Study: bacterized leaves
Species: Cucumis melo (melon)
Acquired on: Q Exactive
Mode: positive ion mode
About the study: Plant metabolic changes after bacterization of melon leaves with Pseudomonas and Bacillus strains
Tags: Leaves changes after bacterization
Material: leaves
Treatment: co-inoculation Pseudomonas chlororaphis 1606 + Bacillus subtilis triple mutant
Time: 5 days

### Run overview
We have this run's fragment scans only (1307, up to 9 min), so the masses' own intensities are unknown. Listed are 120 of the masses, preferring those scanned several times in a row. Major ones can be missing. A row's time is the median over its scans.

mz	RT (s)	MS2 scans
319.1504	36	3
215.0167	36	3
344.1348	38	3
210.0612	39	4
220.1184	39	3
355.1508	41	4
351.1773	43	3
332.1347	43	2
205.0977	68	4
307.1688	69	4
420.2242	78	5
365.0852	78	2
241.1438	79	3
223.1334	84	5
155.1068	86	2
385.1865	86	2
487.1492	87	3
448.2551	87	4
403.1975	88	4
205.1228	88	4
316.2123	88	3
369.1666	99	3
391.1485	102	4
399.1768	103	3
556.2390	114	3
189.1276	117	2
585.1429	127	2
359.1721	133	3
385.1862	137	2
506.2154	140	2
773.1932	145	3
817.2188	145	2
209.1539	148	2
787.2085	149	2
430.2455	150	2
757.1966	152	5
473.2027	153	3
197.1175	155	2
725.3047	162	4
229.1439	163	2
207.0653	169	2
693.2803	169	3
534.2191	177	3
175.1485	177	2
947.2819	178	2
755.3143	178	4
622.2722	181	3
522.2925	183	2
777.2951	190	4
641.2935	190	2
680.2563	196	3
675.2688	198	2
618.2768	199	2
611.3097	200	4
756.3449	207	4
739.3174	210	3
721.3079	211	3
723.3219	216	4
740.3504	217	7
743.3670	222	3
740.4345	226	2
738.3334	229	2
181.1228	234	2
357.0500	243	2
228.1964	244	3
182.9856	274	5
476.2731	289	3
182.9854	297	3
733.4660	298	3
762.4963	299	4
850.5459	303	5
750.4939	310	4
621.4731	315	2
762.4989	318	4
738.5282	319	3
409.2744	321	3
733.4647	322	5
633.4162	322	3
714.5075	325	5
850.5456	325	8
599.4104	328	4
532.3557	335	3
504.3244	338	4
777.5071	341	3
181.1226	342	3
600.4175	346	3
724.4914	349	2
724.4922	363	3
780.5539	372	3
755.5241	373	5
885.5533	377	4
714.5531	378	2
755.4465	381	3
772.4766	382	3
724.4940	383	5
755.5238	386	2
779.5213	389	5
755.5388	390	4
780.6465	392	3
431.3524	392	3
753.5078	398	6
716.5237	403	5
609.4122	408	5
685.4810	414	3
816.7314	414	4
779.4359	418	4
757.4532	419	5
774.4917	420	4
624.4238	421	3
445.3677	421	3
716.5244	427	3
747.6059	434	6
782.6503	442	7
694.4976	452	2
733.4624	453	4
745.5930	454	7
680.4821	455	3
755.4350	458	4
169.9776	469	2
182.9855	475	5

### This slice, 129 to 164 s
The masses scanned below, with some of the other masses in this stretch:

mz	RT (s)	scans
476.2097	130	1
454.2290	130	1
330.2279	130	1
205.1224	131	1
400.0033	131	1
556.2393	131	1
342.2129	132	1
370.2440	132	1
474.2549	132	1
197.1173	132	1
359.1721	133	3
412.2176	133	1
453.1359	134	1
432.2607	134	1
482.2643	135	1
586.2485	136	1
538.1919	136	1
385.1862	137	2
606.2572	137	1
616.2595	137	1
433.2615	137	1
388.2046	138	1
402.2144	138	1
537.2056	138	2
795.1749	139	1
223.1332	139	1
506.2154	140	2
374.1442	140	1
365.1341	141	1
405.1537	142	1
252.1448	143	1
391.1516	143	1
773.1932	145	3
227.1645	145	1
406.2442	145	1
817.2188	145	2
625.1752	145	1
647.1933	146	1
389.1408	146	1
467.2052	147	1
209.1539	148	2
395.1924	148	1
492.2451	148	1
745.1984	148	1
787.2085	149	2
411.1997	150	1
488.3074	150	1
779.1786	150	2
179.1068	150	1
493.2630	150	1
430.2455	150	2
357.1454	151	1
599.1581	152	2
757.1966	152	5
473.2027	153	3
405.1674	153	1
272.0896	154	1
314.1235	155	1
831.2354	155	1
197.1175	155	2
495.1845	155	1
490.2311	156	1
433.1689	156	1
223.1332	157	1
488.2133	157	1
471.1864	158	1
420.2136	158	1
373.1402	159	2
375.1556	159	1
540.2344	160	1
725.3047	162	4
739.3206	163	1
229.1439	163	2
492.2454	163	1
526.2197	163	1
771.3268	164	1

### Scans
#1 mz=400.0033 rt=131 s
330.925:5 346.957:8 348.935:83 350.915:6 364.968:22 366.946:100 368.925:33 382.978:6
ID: Reads as inorganic or metal-containing ion.

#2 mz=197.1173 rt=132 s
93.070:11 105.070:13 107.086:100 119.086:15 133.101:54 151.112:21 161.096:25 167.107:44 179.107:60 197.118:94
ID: Composition C11H17O3+; not identified further.
Annotated peaks: 93.070 C7H9+; 105.070 C8H9+ (C3H8O3 lost); 107.086 C8H11+ (C3H6O3 lost); 119.086 C9H11+ (C2H6O3 lost); 133.101 C10H13+ (CH2O2 + H2O lost); 151.112 C10H15O+ (CH2O2 lost); 161.096 C11H13O+ (2 H2O lost); 167.107 C10H15O2+ (CH2O lost); 179.107 C11H15O2+ (H2O lost); 197.118 C11H17O3+ (precursor)

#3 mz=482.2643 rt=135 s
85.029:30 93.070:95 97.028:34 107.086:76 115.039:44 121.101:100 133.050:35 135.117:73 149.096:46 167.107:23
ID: Fragments with one fitting formula: 149.096 C10H13O+, 135.117 C10H15+, 121.101 C9H13+, 115.039 C5H7O3+, 107.086 C8H11+, 97.028 C5H5O2+, 93.070 C7H9+, 85.029 C4H5O2+.

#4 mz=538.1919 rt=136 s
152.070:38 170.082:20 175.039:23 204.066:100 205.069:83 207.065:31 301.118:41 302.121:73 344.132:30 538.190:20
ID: C25H32NO12+; most likely C25H31NO12 as [M+H]+. No structure assigned. A better scan would help confirm this.
Annotated peaks: 152.070 C8H10NO2+; 170.082 C8H12NO3+; 175.039 C10H7O3+; 204.066 C11H10NO3+; 207.065 C11H11O4+; 538.190 C25H32NO12+ (precursor)
Ranked candidates for C25H31NO12 [M+H]+: COc1cc(C=CC(=O)OCC2OC(OCc3cnc(C)c(O)c3CO)C(O)C(O)C2O)cc(OC)c1O (in silico), p=0.17; other, p=0.83

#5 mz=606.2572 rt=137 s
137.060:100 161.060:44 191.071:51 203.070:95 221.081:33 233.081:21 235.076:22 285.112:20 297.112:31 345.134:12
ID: C30H40NO12+; most likely C30H36O12 as [M+NH4]+. No structure assigned.
Annotated peaks: 137.060 C8H9O2+; 161.060 C10H9O2+; 191.071 C11H11O3+; 203.070 C12H11O3+; 221.081 C12H13O4+; 233.081 C13H13O4+; 235.076 C16H11O2+; 285.112 C17H17O4+; 297.112 C18H17O4+; 345.134 C19H21O6+

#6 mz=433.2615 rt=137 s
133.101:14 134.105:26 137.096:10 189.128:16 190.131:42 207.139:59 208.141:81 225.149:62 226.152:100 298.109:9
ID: Fragments with one fitting formula: 133.101 C10H13+.

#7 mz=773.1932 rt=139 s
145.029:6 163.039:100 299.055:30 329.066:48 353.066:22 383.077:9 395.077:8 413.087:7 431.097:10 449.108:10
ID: C36H37O19+; most likely C36H36O19 as [M+H]+. No structure assigned. Class: Flavonoids.
Annotated peaks: 145.029 C9H5O2+; 163.039 C9H7O3+; 299.055 C16H11O6+; 329.066 C17H13O7+; 353.066 C19H13O7+; 383.077 C20H15O8+; 395.077 C21H15O8+; 413.087 C21H17O9+; 431.097 C21H19O10+; 449.108 C21H21O11+
Ranked candidates for C36H36O19 [M+H]+: O=C(C=Cc1ccc(O)c(O)c1)OCC1OC(OC2C(c3c(O)cc4oc(-c5ccc(O)c(O)c5)cc(=O)c4c3O)OC(CO)C(O)C2O)C(O)C(O)C1O (in silico), p=0.14; O=C(C=Cc1ccc(O)c(O)c1)OCC1OC(Oc2cc3oc(-c4ccc(O)c(O)c4)cc(=O)c3c(O)c2C2OC(CO)C(O)C(O)C2O)C(O)C(O)C1O (in silico), p=0.06; other, p=0.80

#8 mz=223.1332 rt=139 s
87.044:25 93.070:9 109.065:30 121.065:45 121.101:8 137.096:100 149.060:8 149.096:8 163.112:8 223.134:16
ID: Composition C13H19O3+; not identified further.
Annotated peaks: 87.044 C4H7O2+; 93.070 C7H9+; 109.065 C7H9O+; 121.065 C8H9O+; 121.101 C9H13+; 137.096 C9H13O+ (C4H6O2 lost); 149.060 C9H9O2+ (C4H10O lost); 149.096 C10H13O+ (C3H6O2 lost); 163.112 C11H15O+ (C2H4O2 lost); 223.134 C13H19O3+ (precursor)

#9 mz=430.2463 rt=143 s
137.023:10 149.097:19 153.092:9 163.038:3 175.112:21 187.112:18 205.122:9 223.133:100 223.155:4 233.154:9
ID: Fragments with one fitting formula: 153.092 C9H13O2+, 149.097 C10H13O+.

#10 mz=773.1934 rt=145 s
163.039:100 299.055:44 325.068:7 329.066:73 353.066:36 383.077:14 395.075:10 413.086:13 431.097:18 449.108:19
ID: C36H37O19+; most likely C36H36O19 as [M+H]+. No structure assigned. Class: Flavonoids.
Annotated peaks: 163.039 C9H7O3+; 299.055 C16H11O6+; 329.066 C17H13O7+; 353.066 C19H13O7+; 383.077 C20H15O8+; 395.075 C21H15O8+; 413.086 C21H17O9+; 431.097 C21H19O10+; 449.108 C21H21O11+
Ranked candidates for C36H36O19 [M+H]+: O=C(C=Cc1ccc(O)c(O)c1)OCC1OC(OC2C(c3c(O)cc4oc(-c5ccc(O)c(O)c5)cc(=O)c4c3O)OC(CO)C(O)C2O)C(O)C(O)C1O (in silico), p=0.14; O=C(C=Cc1ccc(O)c(O)c1)OCC1OC(Oc2cc3oc(-c4ccc(O)c(O)c4)cc(=O)c3c(O)c2C2OC(CO)C(O)C(O)C2O)C(O)C(O)C1O (in silico), p=0.06; other, p=0.80

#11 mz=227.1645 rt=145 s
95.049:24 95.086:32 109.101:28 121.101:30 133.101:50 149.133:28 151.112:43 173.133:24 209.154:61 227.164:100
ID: Composition C13H23O3+; not identified further.
Annotated peaks: 95.049 C6H7O+; 95.086 C7H11+; 109.101 C8H13+; 121.101 C9H13+; 133.101 C10H13+; 149.133 C11H17+ (C2H6O3 lost); 151.112 C10H15O+ (C3H8O2 lost); 173.133 C13H17+ (3 H2O lost); 209.154 C13H21O2+ (H2O lost); 227.164 C13H23O3+ (precursor)

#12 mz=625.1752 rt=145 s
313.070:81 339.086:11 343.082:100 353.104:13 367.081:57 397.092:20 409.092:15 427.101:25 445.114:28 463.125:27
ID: Composition C28H33O16+; not identified further. Class: Flavonoids.
Annotated peaks: 313.070 C17H13O6+; 339.086 C19H15O6+; 343.082 C18H15O7+; 353.104 C20H17O6+; 367.081 C20H15O7+; 397.092 C21H17O8+; 445.114 C22H21O10+; 463.125 C22H23O11+

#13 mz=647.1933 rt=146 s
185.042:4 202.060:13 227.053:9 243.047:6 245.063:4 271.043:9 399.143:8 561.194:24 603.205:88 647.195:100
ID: C29H36NaO15+; most likely C29H36O15 as [M+Na]+. No structure assigned.
Annotated peaks: 185.042 C6H10NaO5+; 202.060 C10H11NaO3+•; 227.053 C8H12NaO6+; 243.047 C8H12NaO7+; 245.063 C8H14NaO7+; 271.043 C9H12NaO8+; 399.143 C20H24NaO7+; 561.194 C26H34NaO12+ (C3H2O3 lost); 603.205 C28H36NaO13+ (CO2 lost); 647.195 C29H36NaO15+ (precursor)
Ranked candidates for C29H36O15 [M+Na]+: COc1cc(C=CCO)ccc1OC(CO)C(O)c1ccc(OC2OC(COC(=O)CC(=O)O)C(O)C(O)C2O)c(OC)c1 (in silico), p=0.15; other, p=0.85

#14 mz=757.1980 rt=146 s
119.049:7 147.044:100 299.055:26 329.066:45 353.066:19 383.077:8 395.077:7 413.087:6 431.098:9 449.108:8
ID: [M+H]+ of C36H36O18: Isoorientin 2''-[p-coumaroyl-(->6)-glucoside], O=C(C=Cc1ccc(O)cc1)OCC1OC(OC2C(c3c(O)cc4oc(-c5ccc(O)c(O)c5)cc(=O)c4c3O)OC(CO)C(O)C2O)C(O)C(O)C1O, or an isomer much like it. Class: Flavonoids.
Annotated peaks: 119.049 C8H7O+; 147.044 C9H7O2+; 299.055 C16H11O6+; 329.066 C17H13O7+; 353.066 C19H13O7+; 383.077 C20H15O8+; 395.077 C21H15O8+; 413.087 C21H17O9+; 431.098 C21H19O10+; 449.108 C21H21O11+
Ranked candidates for C36H36O18 [M+H]+: Isoorientin 2''-[p-coumaroyl-(->6)-glucoside], O=C(C=Cc1ccc(O)cc1)OCC1OC(OC2C(c3c(O)cc4oc(-c5ccc(O)c(O)c5)cc(=O)c4c3O)OC(CO)C(O)C2O)C(O)C(O)C1O, p=0.10; O=C(C=Cc1ccc(O)cc1)OCC1OC(Oc2cc3oc(-c4ccc(O)c(O)c4)cc(=O)c3c(O)c2C2OC(CO)C(O)C(O)C2O)C(O)C(O)C1O (in silico), p=0.07; other, p=0.83

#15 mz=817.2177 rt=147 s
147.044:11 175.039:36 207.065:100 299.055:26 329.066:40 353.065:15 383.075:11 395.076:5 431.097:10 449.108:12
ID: [M+H]+ of C38H40O20; a weak lead is 7-O-(6-sinapoylglucosyl)isoorientin, COc1cc(C=CC(=O)OCC2OC(Oc3cc4oc(-c5ccc(O)c(O)c5)cc(=O)c4c(O)c3C3OC(CO)C(O)C(O)C3O)C(O)C(O)C2O)cc(OC)c1O or something close to it. Class: Flavonoids.
Annotated peaks: 147.044 C9H7O2+; 175.039 C10H7O3+; 207.065 C11H11O4+; 299.055 C16H11O6+; 329.066 C17H13O7+; 353.065 C19H13O7+; 383.075 C20H15O8+; 395.076 C21H15O8+; 431.097 C21H19O10+; 449.108 C21H21O11+
Ranked candidates for C38H40O20 [M+H]+: 7-O-(6-sinapoylglucosyl)isoorientin, COc1cc(C=CC(=O)OCC2OC(Oc3cc4oc(-c5ccc(O)c(O)c5)cc(=O)c4c(O)c3C3OC(CO)C(O)C(O)C3O)C(O)C(O)C2O)cc(OC)c1O, p=0.27; other, p=0.73

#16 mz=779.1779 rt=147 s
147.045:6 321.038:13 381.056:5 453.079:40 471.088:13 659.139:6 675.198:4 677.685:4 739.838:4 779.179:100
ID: Appears at about the same time as scan 14, and the two masses fit one molecule, C36H36O18, as [M+H]+ there and [M+Na]+ here. [M+Na]+ of C36H36O18: Isoorientin 2''-[p-coumaroyl-(->6)-glucoside], O=C(C=Cc1ccc(O)cc1)OCC1OC(OC2C(c3c(O)cc4oc(-c5ccc(O)c(O)c5)cc(=O)c4c3O)OC(CO)C(O)C2O)C(O)C(O)C1O, or an isomer much like it. Class: Flavonoids.
Annotated peaks: 147.045 C9H7O2+; 321.038 C16H10NaO6+; 453.079 C21H18NaO10+; 779.179 C36H36NaO18+ (precursor)
Ranked candidates for C36H36O18 [M+Na]+: Isoorientin 2''-[p-coumaroyl-(->6)-glucoside], O=C(C=Cc1ccc(O)cc1)OCC1OC(OC2C(c3c(O)cc4oc(-c5ccc(O)c(O)c5)cc(=O)c4c3O)OC(CO)C(O)C2O)C(O)C(O)C1O, p=0.24; other, p=0.76

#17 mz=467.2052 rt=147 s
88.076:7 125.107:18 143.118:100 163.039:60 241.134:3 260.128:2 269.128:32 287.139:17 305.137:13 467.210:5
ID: Fragments with one fitting formula: 143.118 C7H15N2O+, 125.107 C7H13N2+, 88.076 C4H10NO+.

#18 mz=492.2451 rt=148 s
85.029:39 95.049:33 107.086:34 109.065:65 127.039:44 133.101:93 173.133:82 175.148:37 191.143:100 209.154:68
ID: C22H38NO11+; most likely C22H34O11 as [M+NH4]+. No structure assigned.
Annotated peaks: 85.029 C4H5O2+; 95.049 C6H7O+; 107.086 C8H11+; 109.065 C7H9O+; 127.039 C6H7O3+; 133.101 C10H13+; 173.133 C13H17+; 175.148 C13H19+; 191.143 C13H19O+; 209.154 C13H21O2+

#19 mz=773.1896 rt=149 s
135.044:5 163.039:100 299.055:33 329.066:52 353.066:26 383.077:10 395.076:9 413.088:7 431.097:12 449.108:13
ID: C36H37O19+; most likely C36H36O19 as [M+H]+. No structure assigned. Class: Flavonoids.
Annotated peaks: 135.044 C8H7O2+; 163.039 C9H7O3+; 299.055 C16H11O6+; 329.066 C17H13O7+; 353.066 C19H13O7+; 383.077 C20H15O8+; 395.076 C21H15O8+; 413.088 C21H17O9+; 431.097 C21H19O10+; 449.108 C21H21O11+
Ranked candidates for C36H36O19 [M+H]+: O=C(C=Cc1ccc(O)c(O)c1)OCC1OC(OC2C(c3c(O)cc4oc(-c5ccc(O)c(O)c5)cc(=O)c4c3O)OC(CO)C(O)C2O)C(O)C(O)C1O (in silico), p=0.14; O=C(C=Cc1ccc(O)c(O)c1)OCC1OC(Oc2cc3oc(-c4ccc(O)c(O)c4)cc(=O)c3c(O)c2C2OC(CO)C(O)C(O)C2O)C(O)C(O)C1O (in silico), p=0.06; other, p=0.80

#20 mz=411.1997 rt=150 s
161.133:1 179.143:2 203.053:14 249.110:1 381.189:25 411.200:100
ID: C19H32NaO8+; most likely C19H32O8 as [M+Na]+. No structure assigned.
Annotated peaks: 179.143 C12H19O+; 203.053 C6H12NaO6+; 381.189 C18H30NaO7+ (CH2O lost); 411.200 C19H32NaO8+ (precursor)

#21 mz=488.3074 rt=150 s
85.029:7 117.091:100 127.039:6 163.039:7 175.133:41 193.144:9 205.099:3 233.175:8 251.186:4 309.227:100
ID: C21H46NO11+; most likely C21H42O11 as [M+NH4]+. No structure assigned.
Annotated peaks: 85.029 C4H5O2+; 117.091 C6H13O2+; 127.039 C6H7O3+; 163.039 C9H7O3+; 175.133 C9H19O3+; 193.144 C9H21O4+; 233.175 C12H25O4+; 309.227 C15H33O6+
Ranked candidates for C21H42O11 [M+NH4]+: CC(O)COC(C)COC(C)COC(C)COC(C)COC1OC(CO)C(O)C(O)C1O (in silico), p=0.07; CC(CO)OCC(C)OCC(C)OCC(C)OCC(C)OC1OC(CO)C(O)C(O)C1O (in silico), p=0.06; other, p=0.87

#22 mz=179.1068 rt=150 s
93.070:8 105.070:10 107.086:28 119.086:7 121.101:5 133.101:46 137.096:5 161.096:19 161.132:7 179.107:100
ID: Composition C11H15O2+; not identified further.
Annotated peaks: 93.070 C7H9+ (C4H6O2 lost); 105.070 C8H9+ (C3H6O2 lost); 107.086 C8H11+ (C3H4O2 lost); 119.086 C9H11+ (C2H4O2 lost); 121.101 C9H13+ (C2H2O2 lost); 133.101 C10H13+ (CH2O2 lost); 137.096 C9H13O+ (C2H2O lost); 161.096 C11H13O+ (H2O lost); 179.107 C11H15O2+ (precursor)

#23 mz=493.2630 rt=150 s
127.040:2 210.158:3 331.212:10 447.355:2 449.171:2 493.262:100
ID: Appears at about the same time as scan 21, and together they fit one molecule, C21H42O11, as [M+NH4]+ there and [M+Na]+ here. So this ion is probably C21H42NaO11+.
Annotated peaks: 127.040 C6H7O3+; 331.212 C17H31O6+; 493.262 C21H42NaO11+ (precursor)

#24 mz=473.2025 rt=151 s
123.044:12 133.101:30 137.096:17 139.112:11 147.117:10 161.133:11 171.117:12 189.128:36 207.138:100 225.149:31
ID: C22H33O11+; most likely C22H32O11 as [M+H]+. No structure assigned.
Annotated peaks: 123.044 C7H7O2+; 133.101 C10H13+; 137.096 C9H13O+; 139.112 C9H15O+; 147.117 C11H15+; 161.133 C12H17+; 171.117 C13H15+; 189.128 C13H17O+; 207.138 C13H19O2+; 225.149 C13H21O3+

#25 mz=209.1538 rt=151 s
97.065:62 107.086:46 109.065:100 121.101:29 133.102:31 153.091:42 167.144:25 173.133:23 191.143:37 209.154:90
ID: Composition C13H21O2+; not identified further.
Annotated peaks: 97.065 C6H9O+; 107.086 C8H11+; 109.065 C7H9O+; 121.101 C9H13+ (C4H8O2 lost); 133.102 C10H13+ (C3H8O2 lost); 153.091 C9H13O2+ (C4H8 lost); 167.144 C11H19O+ (C2H2O lost); 173.133 C13H17+ (2 H2O lost); 191.143 C13H19O+ (H2O lost); 209.154 C13H21O2+ (precursor)

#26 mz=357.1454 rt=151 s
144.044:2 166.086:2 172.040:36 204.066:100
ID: C19H21N2O5+; most likely C19H20N2O5 as [M+H]+. No structure assigned.
Annotated peaks: 172.040 C10H6NO2+; 204.066 C11H10NO3+

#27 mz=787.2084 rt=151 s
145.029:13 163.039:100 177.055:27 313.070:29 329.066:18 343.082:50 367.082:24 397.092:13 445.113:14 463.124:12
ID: C37H39O19+; most likely C37H38O19 as [M+H]+. No structure assigned. Class: Flavonoids.
Annotated peaks: 145.029 C9H5O2+; 163.039 C9H7O3+; 177.055 C10H9O3+; 313.070 C17H13O6+; 329.066 C17H13O7+; 343.082 C18H15O7+; 367.082 C20H15O7+; 397.092 C21H17O8+; 445.113 C22H21O10+; 463.124 C22H23O11+
Ranked candidates for C37H38O19 [M+H]+: COc1cc(-c2cc(=O)c3c(O)c(C4OC(CO)C(O)C(O)C4OC4OC(COC(=O)C=Cc5ccc(O)c(O)c5)C(O)C(O)C4O)c(O)cc3o2)ccc1O (in silico), p=0.09; COc1cc2oc(-c3ccc(O)c(O)c3)cc(=O)c2c(O)c1C1OC(CO)C(O)C(O)C1OC1OC(COC(=O)C=Cc2ccc(O)c(O)c2)C(O)C(O)C1O (in silico), p=0.06; other, p=0.85

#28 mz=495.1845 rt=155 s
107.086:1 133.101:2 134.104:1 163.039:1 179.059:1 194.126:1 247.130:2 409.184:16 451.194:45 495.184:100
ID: Comes out with scan 24, and together they fit one molecule, C22H32O11, as [M+H]+ there and [M+Na]+ here. That would make the ion C22H32NaO11+.
Annotated peaks: 133.101 C10H13+; 247.130 C13H20NaO3+; 409.184 C19H30NaO8+ (C3H2O3 lost); 451.194 C21H32NaO9+ (CO2 lost); 495.184 C22H32NaO11+ (precursor)

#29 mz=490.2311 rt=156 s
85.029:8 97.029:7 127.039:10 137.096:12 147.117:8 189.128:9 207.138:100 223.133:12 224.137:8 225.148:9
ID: Comes out with scan 24, and the two masses fit one molecule, C22H32O11, as [M+H]+ there and [M+NH4]+ here. The ion is then C22H36NO11+.
Annotated peaks: 85.029 C4H5O2+; 97.029 C5H5O2+; 127.039 C6H7O3+; 137.096 C9H13O+; 147.117 C11H15+; 189.128 C13H17O+; 207.138 C13H19O2+; 223.133 C13H19O3+; 225.148 C13H21O3+

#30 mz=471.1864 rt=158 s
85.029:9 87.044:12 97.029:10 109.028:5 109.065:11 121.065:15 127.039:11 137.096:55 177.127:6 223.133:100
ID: Ion formula probably C22H31O11+.
Annotated peaks: 85.029 C4H5O2+; 87.044 C4H7O2+; 97.029 C5H5O2+; 109.028 C6H5O2+; 109.065 C7H9O+; 121.065 C8H9O+; 127.039 C6H7O3+; 137.096 C9H13O+; 177.127 C12H17O+; 223.133 C13H19O3+

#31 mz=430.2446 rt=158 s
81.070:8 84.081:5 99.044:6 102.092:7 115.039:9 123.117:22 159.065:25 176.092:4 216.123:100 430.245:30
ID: Composition C21H36NO8+; not identified further. Class: Carboxylic acids and derivatives.
Annotated peaks: 81.070 C6H9+; 84.081 C5H10N+; 99.044 C5H7O2+; 102.092 C5H12NO+; 115.039 C5H7O3+; 123.117 C9H15+; 159.065 C7H11O4+; 176.092 C7H14NO4+; 216.123 C10H18NO4+; 430.245 C21H36NO8+ (precursor)

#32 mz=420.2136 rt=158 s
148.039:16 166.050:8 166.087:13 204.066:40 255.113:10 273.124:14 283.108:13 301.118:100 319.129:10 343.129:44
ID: Composition C21H30N3O6+; not identified further.
Annotated peaks: 148.039 C8H6NO2+; 166.050 C8H8NO3+; 166.087 C9H12NO2+; 204.066 C11H10NO3+; 255.113 C15H15N2O2+; 273.124 C15H17N2O3+; 301.118 C16H17N2O4+; 319.129 C16H19N2O5+; 343.129 C18H19N2O5+

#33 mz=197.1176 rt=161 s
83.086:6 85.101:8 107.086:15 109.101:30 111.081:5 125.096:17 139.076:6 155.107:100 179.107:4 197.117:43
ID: Composition C11H17O3+; not identified further.
Annotated peaks: 83.086 C6H11+; 85.101 C6H13+; 107.086 C8H11+ (C3H6O3 lost); 109.101 C8H13+ (C3H4O3 lost); 111.081 C7H11O+ (C4H6O2 lost); 125.096 C8H13O+ (C3H4O2 lost); 139.076 C8H11O2+ (C3H6O lost); 155.107 C9H15O2+ (C2H2O lost); 179.107 C11H15O2+ (H2O lost); 197.117 C11H17O3+ (precursor)

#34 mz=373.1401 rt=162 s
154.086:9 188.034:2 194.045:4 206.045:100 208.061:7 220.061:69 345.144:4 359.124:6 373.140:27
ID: Ion formula probably C19H21N2O6+.
Annotated peaks: 154.086 C8H12NO2+; 206.045 C10H8NO4+; 208.061 C10H10NO4+; 220.061 C11H10NO4+; 359.124 C18H19N2O6+ (CH2 lost); 373.140 C19H21N2O6+ (precursor)

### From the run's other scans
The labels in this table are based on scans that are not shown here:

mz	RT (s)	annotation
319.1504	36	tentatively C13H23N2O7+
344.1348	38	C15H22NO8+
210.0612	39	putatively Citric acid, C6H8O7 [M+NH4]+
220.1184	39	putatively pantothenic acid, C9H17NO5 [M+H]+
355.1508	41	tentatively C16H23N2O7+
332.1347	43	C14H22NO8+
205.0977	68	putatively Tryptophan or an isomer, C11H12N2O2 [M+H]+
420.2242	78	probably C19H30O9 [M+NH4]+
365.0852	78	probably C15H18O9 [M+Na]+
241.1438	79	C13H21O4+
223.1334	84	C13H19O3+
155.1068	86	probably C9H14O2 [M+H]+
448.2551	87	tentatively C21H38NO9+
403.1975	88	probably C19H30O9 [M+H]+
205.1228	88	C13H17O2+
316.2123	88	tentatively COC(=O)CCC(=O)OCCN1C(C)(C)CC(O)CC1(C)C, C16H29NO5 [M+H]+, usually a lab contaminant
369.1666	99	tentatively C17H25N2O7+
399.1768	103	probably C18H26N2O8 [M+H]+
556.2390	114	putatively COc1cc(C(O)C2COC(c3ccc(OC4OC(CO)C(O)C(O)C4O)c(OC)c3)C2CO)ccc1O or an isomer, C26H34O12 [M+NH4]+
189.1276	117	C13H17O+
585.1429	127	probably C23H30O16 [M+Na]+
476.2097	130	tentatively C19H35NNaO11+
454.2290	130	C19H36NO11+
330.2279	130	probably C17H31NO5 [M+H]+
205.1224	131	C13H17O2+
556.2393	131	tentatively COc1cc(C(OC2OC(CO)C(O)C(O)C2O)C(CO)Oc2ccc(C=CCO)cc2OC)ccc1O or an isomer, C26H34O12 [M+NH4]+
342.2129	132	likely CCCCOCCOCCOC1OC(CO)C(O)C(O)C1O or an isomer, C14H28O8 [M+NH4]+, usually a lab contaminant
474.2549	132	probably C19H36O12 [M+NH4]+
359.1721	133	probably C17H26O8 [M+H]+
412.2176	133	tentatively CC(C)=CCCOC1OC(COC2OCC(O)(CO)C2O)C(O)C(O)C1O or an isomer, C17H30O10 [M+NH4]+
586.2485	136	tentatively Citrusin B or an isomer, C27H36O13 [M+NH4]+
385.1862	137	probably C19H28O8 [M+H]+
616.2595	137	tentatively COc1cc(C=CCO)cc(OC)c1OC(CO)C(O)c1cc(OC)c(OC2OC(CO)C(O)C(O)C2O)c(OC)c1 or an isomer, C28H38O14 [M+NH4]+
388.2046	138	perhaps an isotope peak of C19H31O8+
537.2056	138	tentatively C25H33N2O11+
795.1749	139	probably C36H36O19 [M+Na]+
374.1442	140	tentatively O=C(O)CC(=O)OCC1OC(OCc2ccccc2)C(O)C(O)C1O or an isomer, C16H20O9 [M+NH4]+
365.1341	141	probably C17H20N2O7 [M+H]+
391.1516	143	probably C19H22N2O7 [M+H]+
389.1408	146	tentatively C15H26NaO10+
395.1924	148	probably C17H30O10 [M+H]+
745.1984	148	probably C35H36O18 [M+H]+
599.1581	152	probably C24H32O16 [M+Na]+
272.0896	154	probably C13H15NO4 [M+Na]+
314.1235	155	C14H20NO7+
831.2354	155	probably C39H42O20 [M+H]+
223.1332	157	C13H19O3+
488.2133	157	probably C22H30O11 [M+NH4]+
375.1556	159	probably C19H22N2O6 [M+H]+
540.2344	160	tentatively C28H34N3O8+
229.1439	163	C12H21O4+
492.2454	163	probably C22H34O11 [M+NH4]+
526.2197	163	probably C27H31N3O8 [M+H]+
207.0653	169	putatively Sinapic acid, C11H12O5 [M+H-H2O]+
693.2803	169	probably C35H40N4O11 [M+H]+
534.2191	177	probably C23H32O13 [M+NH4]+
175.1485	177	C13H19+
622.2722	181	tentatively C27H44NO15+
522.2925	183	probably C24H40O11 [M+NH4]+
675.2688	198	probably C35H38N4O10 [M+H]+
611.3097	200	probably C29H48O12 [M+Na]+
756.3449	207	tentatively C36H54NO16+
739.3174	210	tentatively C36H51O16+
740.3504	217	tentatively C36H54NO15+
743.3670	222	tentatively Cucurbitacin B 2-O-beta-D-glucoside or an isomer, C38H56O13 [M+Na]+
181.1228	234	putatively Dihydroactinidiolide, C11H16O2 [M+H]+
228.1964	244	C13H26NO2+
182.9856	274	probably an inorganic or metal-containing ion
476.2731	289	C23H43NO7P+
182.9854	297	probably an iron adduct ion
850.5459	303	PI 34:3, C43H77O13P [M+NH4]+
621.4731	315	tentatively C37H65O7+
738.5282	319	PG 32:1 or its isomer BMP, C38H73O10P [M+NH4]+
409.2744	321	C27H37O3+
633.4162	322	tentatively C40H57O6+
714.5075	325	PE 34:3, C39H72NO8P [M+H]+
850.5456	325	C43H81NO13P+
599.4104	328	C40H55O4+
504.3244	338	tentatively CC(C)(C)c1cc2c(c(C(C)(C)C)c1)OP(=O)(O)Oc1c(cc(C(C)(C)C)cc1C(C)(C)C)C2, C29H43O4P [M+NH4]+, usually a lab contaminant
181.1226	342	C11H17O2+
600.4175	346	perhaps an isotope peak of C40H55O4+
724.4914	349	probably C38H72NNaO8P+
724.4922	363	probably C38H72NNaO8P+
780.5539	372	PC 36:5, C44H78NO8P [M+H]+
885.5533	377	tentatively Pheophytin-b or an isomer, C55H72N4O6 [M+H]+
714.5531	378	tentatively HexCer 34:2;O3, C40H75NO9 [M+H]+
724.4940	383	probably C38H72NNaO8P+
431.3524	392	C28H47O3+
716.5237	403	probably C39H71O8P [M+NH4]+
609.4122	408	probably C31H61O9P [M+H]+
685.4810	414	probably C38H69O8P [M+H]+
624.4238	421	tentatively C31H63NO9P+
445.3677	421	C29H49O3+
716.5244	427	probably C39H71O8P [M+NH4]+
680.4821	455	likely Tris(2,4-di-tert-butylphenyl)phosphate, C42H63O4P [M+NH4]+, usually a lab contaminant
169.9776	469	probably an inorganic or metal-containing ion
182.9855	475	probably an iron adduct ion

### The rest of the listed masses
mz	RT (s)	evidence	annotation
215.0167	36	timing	probably [M+Na]+ of the molecule that gives 210.0612 (putatively Citric acid)
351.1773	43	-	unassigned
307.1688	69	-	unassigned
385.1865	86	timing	probably [M+H-H2O]+ of the molecule that gives 403.1975 (C19H30O9)
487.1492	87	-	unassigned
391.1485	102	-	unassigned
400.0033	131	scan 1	probably an inorganic or metal-containing ion
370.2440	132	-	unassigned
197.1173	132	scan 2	C11H17O3+
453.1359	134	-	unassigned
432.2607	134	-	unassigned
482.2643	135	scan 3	unassigned
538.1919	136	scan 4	probably C25H31NO12 [M+H]+
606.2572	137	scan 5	probably C30H36O12 [M+NH4]+
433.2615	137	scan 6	unassigned
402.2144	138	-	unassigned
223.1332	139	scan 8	C13H19O3+
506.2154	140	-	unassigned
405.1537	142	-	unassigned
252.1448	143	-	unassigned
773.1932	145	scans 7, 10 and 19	probably C36H36O19 [M+H]+
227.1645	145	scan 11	C13H23O3+
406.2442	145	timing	probably [M+NH4]+ of the molecule that gives 411.1997 (C19H32O8)
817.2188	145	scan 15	tentatively 7-O-(6-sinapoylglucosyl)isoorientin or an isomer, C38H40O20 [M+H]+
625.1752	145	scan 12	C28H33O16+
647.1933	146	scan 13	probably C29H36O15 [M+Na]+
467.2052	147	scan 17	unassigned
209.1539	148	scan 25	C13H21O2+
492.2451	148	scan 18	probably C22H34O11 [M+NH4]+
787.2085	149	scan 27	probably C37H38O19 [M+H]+
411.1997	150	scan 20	probably C19H32O8 [M+Na]+
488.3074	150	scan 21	probably C21H42O11 [M+NH4]+
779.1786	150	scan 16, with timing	probably [M+Na]+ of the molecule that gives 757.1966 (C36H36O18)
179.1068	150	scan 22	C11H15O2+
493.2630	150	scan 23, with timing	probably [M+Na]+ of the molecule that gives 488.3074 (C21H42O11)
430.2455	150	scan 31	C21H36NO8+
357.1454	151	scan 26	probably C19H20N2O5 [M+H]+
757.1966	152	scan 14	Isoorientin 2''-[p-coumaroyl-(->6)-glucoside] or an isomer, C36H36O18 [M+H]+
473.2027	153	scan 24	probably C22H32O11 [M+H]+
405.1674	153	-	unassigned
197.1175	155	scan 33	C11H17O3+
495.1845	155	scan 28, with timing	probably [M+Na]+ of the molecule that gives 473.2027 (C22H32O11)
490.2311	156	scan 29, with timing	probably [M+NH4]+ of the molecule that gives 473.2027 (C22H32O11)
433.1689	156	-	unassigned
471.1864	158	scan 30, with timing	probably [M+H]+ of the molecule that gives 488.2133 (C22H30O11)
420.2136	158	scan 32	C21H30N3O6+
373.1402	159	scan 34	tentatively C19H21N2O6+
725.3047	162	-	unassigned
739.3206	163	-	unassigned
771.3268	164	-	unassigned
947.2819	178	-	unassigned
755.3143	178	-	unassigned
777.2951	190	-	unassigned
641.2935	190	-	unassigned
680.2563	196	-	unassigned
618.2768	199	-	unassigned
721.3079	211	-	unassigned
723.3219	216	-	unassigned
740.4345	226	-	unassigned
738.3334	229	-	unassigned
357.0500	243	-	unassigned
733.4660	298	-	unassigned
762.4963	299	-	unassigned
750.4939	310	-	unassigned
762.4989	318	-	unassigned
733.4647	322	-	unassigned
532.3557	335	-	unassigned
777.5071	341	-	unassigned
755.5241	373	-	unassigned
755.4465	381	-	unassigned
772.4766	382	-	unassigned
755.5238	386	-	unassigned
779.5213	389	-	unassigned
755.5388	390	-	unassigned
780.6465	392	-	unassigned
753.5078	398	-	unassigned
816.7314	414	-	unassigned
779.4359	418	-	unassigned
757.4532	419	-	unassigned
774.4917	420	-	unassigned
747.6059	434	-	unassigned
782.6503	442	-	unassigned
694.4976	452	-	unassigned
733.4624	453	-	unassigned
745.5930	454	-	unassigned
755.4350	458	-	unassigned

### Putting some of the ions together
- At 39 s, 2 masses probably come from one molecule, putatively Citric acid (C6H8O7): 210.0612 [M+NH4]+ and 215.0167 [M+Na]+.
- At 88 s, 2 masses probably come from one molecule, C19H30O9: 403.1975 [M+H]+ and 385.1865 [M+H-H2O]+.
- At 150 s, 2 masses probably come from one molecule, C19H32O8: 411.1997 [M+Na]+ and 406.2442 [M+NH4]+.
- At 150 s, 2 masses probably come from one molecule, C21H42O11: 488.3074 [M+NH4]+ and 493.2630 [M+Na]+.
- At 152 s, 2 masses probably come from one molecule, Isoorientin 2''-[p-coumaroyl-(->6)-glucoside] or an isomer (C36H36O18): 757.1966 [M+H]+ and 779.1786 [M+Na]+.
- At 153 s, 3 masses probably come from one molecule, C22H32O11: 473.2027 [M+H]+, 495.1845 [M+Na]+ and 490.2311 [M+NH4]+.
- At 157 s, 2 masses probably come from one molecule, C22H30O11: 488.2133 [M+NH4]+ and 471.1864 [M+H]+.